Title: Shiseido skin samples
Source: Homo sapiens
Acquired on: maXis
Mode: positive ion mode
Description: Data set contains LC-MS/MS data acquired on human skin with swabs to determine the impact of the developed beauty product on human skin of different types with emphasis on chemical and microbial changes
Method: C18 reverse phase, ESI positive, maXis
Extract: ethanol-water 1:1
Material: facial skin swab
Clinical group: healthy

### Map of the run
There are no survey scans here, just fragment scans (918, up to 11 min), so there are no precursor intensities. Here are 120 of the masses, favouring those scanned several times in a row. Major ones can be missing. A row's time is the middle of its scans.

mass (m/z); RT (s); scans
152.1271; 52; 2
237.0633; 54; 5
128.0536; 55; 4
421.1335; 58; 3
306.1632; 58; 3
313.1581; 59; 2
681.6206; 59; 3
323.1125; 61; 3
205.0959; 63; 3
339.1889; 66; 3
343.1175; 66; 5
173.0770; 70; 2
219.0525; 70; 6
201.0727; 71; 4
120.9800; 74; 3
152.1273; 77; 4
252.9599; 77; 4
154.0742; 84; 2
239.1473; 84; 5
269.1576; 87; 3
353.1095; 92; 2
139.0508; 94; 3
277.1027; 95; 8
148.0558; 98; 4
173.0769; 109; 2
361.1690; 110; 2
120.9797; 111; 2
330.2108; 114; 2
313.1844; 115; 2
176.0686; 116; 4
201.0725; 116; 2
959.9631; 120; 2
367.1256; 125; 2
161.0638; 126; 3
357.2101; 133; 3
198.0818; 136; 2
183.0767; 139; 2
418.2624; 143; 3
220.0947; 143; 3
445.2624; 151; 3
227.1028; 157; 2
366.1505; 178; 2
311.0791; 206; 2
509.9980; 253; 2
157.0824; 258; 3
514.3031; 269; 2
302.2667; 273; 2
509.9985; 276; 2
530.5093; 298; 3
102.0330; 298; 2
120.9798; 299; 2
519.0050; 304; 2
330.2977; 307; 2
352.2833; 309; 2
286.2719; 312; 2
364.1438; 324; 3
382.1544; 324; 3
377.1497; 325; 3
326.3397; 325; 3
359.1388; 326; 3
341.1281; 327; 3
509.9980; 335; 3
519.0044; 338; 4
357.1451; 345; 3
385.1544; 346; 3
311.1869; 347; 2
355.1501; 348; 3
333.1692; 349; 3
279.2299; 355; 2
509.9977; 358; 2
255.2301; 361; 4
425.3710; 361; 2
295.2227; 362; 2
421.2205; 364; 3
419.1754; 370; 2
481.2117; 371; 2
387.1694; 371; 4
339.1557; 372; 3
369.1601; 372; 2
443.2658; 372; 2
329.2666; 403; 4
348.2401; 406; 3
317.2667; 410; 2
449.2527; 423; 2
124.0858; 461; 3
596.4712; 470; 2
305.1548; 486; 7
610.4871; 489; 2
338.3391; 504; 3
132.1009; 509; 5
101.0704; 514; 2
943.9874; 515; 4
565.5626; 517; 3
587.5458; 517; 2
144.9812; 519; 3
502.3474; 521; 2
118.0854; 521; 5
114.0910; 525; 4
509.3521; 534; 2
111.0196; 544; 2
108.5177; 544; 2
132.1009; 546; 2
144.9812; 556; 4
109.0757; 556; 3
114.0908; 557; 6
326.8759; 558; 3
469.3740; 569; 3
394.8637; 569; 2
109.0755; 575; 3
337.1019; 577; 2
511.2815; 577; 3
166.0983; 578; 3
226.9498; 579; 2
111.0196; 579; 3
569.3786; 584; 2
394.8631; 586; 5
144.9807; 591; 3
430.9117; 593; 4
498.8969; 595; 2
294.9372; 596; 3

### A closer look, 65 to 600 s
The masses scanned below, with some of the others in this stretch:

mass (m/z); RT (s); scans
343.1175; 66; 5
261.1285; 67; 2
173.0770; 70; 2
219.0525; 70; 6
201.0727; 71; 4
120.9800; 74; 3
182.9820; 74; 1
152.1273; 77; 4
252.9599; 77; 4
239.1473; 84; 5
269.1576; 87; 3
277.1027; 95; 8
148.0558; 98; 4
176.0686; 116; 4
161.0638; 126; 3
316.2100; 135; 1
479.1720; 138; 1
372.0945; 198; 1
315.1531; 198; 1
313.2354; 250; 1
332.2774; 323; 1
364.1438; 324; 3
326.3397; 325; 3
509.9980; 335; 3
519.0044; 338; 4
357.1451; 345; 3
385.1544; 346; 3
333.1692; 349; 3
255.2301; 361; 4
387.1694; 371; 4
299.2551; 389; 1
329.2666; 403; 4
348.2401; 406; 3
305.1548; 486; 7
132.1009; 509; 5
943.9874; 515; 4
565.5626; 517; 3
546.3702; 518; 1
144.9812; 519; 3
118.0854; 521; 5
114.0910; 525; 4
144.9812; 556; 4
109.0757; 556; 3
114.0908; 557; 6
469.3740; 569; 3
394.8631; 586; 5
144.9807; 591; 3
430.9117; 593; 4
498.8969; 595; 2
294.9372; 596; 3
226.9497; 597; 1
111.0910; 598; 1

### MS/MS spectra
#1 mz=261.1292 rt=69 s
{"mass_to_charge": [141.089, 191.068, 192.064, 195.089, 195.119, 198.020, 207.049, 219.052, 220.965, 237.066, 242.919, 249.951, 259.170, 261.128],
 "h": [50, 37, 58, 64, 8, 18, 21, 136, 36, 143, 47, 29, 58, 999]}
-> Ion formula probably C10H22NaO6+. Another ion of the same compound would help confirm this.

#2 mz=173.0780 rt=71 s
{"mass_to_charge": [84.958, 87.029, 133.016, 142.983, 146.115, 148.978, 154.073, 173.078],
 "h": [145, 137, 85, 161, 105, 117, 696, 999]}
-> Ion formula probably C6H14NaO4+. Another ion of the same compound would help confirm this.

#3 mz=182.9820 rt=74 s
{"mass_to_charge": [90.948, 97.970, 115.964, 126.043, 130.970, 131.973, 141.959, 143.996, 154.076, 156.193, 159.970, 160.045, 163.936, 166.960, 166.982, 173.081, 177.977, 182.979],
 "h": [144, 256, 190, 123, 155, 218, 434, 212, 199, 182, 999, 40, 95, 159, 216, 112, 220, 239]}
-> Reads as inorganic or metal-containing ion. This scan alone may not settle the call.

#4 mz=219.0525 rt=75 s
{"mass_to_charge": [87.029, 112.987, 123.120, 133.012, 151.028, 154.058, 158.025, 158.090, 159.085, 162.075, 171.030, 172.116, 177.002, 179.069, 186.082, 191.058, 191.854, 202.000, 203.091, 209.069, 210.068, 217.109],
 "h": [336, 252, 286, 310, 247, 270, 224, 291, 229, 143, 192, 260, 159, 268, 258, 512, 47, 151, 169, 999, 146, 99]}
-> Likely calcium adduct ion: CaC7H15O5+. This scan alone may not settle the call.

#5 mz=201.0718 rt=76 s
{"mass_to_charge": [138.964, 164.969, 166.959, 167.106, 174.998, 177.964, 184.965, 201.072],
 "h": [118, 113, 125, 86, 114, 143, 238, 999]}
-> Reads as inorganic or metal-containing ion. This scan alone may not settle the call.

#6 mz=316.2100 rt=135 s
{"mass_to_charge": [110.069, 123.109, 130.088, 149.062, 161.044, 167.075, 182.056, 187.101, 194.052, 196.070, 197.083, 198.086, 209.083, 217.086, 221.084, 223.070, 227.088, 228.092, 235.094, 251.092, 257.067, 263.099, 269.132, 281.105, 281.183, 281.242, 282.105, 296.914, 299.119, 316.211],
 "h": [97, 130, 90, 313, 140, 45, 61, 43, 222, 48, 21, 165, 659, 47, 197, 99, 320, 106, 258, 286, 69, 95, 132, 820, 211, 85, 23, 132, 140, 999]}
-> Ion formula probably C16H30NO5+. This scan alone may not settle the call. Some main peaks are unassigned, so the spectrum may be mixed.

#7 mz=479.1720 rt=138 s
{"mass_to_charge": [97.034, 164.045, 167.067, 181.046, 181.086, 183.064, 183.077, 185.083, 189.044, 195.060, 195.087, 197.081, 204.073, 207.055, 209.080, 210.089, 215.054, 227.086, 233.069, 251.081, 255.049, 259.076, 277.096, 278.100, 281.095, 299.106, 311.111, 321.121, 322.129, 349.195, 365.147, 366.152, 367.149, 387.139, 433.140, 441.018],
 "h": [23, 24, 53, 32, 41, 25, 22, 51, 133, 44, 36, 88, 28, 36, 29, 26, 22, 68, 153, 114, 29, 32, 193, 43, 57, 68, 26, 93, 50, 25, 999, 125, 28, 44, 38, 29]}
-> Ion formula probably C20H31O13+. This scan alone may not settle the call.
Structure candidates for C20H30O13 [M+H]+, most likely first:
Kelampayoside A, COc1cc(OC2OC(COC3OCC(O)(CO)C3O)C(O)C(O)C2O)cc(OC)c1OC (10%)
COc1cc(OC2OC(COC3OCC(O)C(O)C3O)C(O)C(O)C2O)cc(OC)c1OC (3%)
not listed (87%)
Peak formulas, by exact mass:
m/z 181.086 C10H13O3+
m/z 185.083 C9H13O4+
m/z 197.081 C10H13O4+
m/z 227.086 C18H11+
m/z 321.121 C13H21O9+
m/z 365.147 C15H25O10+

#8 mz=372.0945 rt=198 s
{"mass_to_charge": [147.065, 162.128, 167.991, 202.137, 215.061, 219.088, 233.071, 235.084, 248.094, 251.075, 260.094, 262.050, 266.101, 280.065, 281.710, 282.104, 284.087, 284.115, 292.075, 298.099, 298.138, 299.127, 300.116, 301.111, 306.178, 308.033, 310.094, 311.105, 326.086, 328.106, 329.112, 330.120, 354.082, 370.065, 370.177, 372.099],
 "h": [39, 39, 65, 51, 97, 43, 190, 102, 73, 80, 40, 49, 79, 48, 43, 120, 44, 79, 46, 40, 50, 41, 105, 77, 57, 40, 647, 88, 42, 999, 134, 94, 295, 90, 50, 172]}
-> Precursor loses H2O to 354.082, CO2 to 328.106. No confident formula. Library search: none.

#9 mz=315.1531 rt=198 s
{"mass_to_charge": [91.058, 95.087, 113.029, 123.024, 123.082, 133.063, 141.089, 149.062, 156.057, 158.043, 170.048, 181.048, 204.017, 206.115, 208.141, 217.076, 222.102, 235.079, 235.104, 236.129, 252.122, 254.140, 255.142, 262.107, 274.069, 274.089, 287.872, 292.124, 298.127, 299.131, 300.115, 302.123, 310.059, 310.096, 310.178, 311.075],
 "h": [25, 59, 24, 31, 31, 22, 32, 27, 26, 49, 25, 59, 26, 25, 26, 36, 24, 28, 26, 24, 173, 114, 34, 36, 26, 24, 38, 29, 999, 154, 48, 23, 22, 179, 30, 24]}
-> Precursor loses NH3 to 298.127. Candidate ion formulas, none certain: C14H23N2O6+, score 0.54. If C14H23N2O6+: fragment formulas: 298.127 C14H20NO6+, 254.140 C13H20NO4+, 252.122 C13H18NO4+, 158.043 C6H8NO4+, 95.087 C7H11+. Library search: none.

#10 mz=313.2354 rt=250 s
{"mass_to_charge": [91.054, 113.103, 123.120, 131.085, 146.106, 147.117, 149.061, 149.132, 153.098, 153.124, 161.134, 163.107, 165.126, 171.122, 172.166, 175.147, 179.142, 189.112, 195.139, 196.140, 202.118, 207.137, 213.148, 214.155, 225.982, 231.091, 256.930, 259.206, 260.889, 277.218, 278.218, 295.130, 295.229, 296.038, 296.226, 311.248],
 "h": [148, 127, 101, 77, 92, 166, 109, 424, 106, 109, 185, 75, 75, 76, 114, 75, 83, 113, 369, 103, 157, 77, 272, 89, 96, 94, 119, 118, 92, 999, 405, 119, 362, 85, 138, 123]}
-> Ion formula probably C18H33O4+.
Peak formulas, by exact mass:
m/z 91.054 C7H7+
m/z 131.085 C10H11+
m/z 147.117 C11H15+
m/z 149.061 C9H9O2+
m/z 149.132 C11H17+
m/z 161.134 C12H17+
m/z 179.142 C12H19O+
m/z 189.112 C9H17O4+
m/z 195.139 C12H19O2+
m/z 213.148 C12H21O3+
m/z 259.206 C18H27O+ loss of 3 H2O
m/z 277.218 C18H29O2+ loss of 2 H2O
m/z 295.229 C18H31O3+ loss of H2O

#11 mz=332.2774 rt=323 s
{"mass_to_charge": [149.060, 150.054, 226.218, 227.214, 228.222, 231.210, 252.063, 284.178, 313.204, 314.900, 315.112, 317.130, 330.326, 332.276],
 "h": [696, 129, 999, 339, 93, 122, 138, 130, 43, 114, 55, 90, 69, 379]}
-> Ion formula probably C18H38NO4+. This scan alone may not settle the call.

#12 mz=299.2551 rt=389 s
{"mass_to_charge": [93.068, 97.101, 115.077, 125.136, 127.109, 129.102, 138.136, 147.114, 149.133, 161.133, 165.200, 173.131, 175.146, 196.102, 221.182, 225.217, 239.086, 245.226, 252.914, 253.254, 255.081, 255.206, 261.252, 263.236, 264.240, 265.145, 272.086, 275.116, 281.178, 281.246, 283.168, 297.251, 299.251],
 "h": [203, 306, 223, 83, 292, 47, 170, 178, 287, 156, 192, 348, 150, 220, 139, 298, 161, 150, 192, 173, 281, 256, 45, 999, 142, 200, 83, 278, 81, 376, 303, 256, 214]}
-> Ion formula probably C18H35O3+. This scan alone may not settle the call. Some main peaks are unassigned, so the spectrum may be mixed.

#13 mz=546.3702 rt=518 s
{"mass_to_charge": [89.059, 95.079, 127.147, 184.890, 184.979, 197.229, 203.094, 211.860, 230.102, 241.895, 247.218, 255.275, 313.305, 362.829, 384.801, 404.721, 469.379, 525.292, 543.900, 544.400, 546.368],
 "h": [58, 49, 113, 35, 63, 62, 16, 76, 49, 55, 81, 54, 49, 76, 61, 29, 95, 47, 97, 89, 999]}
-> Low-mass fragments fit 127.147 C9H19+, 89.059 C4H9O2+. No confident formula. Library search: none.

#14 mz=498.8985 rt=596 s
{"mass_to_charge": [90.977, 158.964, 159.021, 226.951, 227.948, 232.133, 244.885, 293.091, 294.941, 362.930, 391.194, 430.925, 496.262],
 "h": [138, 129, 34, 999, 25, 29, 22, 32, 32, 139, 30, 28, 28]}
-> Reads as salt cluster ion.

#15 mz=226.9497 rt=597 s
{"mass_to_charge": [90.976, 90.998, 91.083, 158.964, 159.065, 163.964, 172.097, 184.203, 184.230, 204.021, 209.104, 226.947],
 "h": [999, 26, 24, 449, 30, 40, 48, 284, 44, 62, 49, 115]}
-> Reads as salt cluster ion. This scan alone may not settle the call.

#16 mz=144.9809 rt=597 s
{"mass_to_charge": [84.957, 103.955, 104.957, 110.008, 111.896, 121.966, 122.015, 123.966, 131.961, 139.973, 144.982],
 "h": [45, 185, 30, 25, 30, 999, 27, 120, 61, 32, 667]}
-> Reads as inorganic or metal-containing ion.

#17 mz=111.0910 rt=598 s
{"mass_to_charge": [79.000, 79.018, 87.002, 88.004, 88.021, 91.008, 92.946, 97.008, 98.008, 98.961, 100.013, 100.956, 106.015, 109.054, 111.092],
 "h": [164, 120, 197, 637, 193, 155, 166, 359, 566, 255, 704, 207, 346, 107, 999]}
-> Ion formula probably C6H11N2+. This scan alone may not settle the call. Some main peaks are unassigned, so the spectrum may be mixed.

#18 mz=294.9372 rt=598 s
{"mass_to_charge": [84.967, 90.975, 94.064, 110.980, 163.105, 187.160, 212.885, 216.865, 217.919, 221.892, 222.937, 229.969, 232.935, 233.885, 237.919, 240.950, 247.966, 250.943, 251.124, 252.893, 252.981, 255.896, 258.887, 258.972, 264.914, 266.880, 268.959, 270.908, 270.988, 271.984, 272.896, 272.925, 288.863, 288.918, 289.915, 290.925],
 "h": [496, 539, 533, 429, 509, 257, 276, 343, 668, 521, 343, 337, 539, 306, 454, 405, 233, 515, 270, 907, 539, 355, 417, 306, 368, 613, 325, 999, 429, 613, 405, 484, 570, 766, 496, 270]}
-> Reads as salt cluster ion. This scan alone may not settle the call.

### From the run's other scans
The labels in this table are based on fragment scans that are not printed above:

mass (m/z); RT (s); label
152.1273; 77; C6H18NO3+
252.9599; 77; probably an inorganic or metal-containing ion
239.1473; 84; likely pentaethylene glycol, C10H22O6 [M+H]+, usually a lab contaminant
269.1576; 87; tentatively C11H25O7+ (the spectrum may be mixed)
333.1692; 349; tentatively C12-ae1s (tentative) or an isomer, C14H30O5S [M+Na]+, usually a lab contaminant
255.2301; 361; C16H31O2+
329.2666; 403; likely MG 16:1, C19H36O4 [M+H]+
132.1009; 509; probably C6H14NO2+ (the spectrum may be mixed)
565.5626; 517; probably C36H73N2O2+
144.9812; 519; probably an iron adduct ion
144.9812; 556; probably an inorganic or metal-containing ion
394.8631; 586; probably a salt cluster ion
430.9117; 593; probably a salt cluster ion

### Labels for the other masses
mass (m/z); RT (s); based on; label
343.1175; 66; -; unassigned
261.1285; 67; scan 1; tentatively C10H22NaO6+
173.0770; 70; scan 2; tentatively C6H14NaO4+
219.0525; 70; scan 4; probably a calcium adduct ion
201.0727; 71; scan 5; probably an inorganic or metal-containing ion
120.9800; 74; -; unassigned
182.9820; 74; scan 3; probably an inorganic or metal-containing ion
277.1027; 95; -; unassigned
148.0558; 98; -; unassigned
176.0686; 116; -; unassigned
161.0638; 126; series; likely an ethoxylated polymer, one of a series with steps of C2H4O
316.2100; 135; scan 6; tentatively C16H30NO5+ (the spectrum may be mixed)
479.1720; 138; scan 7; tentatively C20H31O13+
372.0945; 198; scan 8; unassigned
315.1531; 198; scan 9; unassigned
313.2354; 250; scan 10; tentatively C18H33O4+
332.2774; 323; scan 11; tentatively C18H38NO4+
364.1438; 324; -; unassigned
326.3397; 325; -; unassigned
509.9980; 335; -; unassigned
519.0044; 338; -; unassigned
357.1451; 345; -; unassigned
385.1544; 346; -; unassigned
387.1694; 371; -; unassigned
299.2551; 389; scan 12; tentatively C18H35O3+ (the spectrum may be mixed)
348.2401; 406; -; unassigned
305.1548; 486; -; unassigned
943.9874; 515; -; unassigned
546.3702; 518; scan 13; unassigned
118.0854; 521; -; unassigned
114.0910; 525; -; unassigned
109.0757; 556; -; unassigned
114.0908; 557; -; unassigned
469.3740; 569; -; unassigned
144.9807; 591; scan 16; probably an inorganic or metal-containing ion
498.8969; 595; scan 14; probably a salt cluster ion
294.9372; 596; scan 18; probably a salt cluster ion
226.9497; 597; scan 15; probably a salt cluster ion
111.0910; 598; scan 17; tentatively C6H11N2+ (the spectrum may be mixed)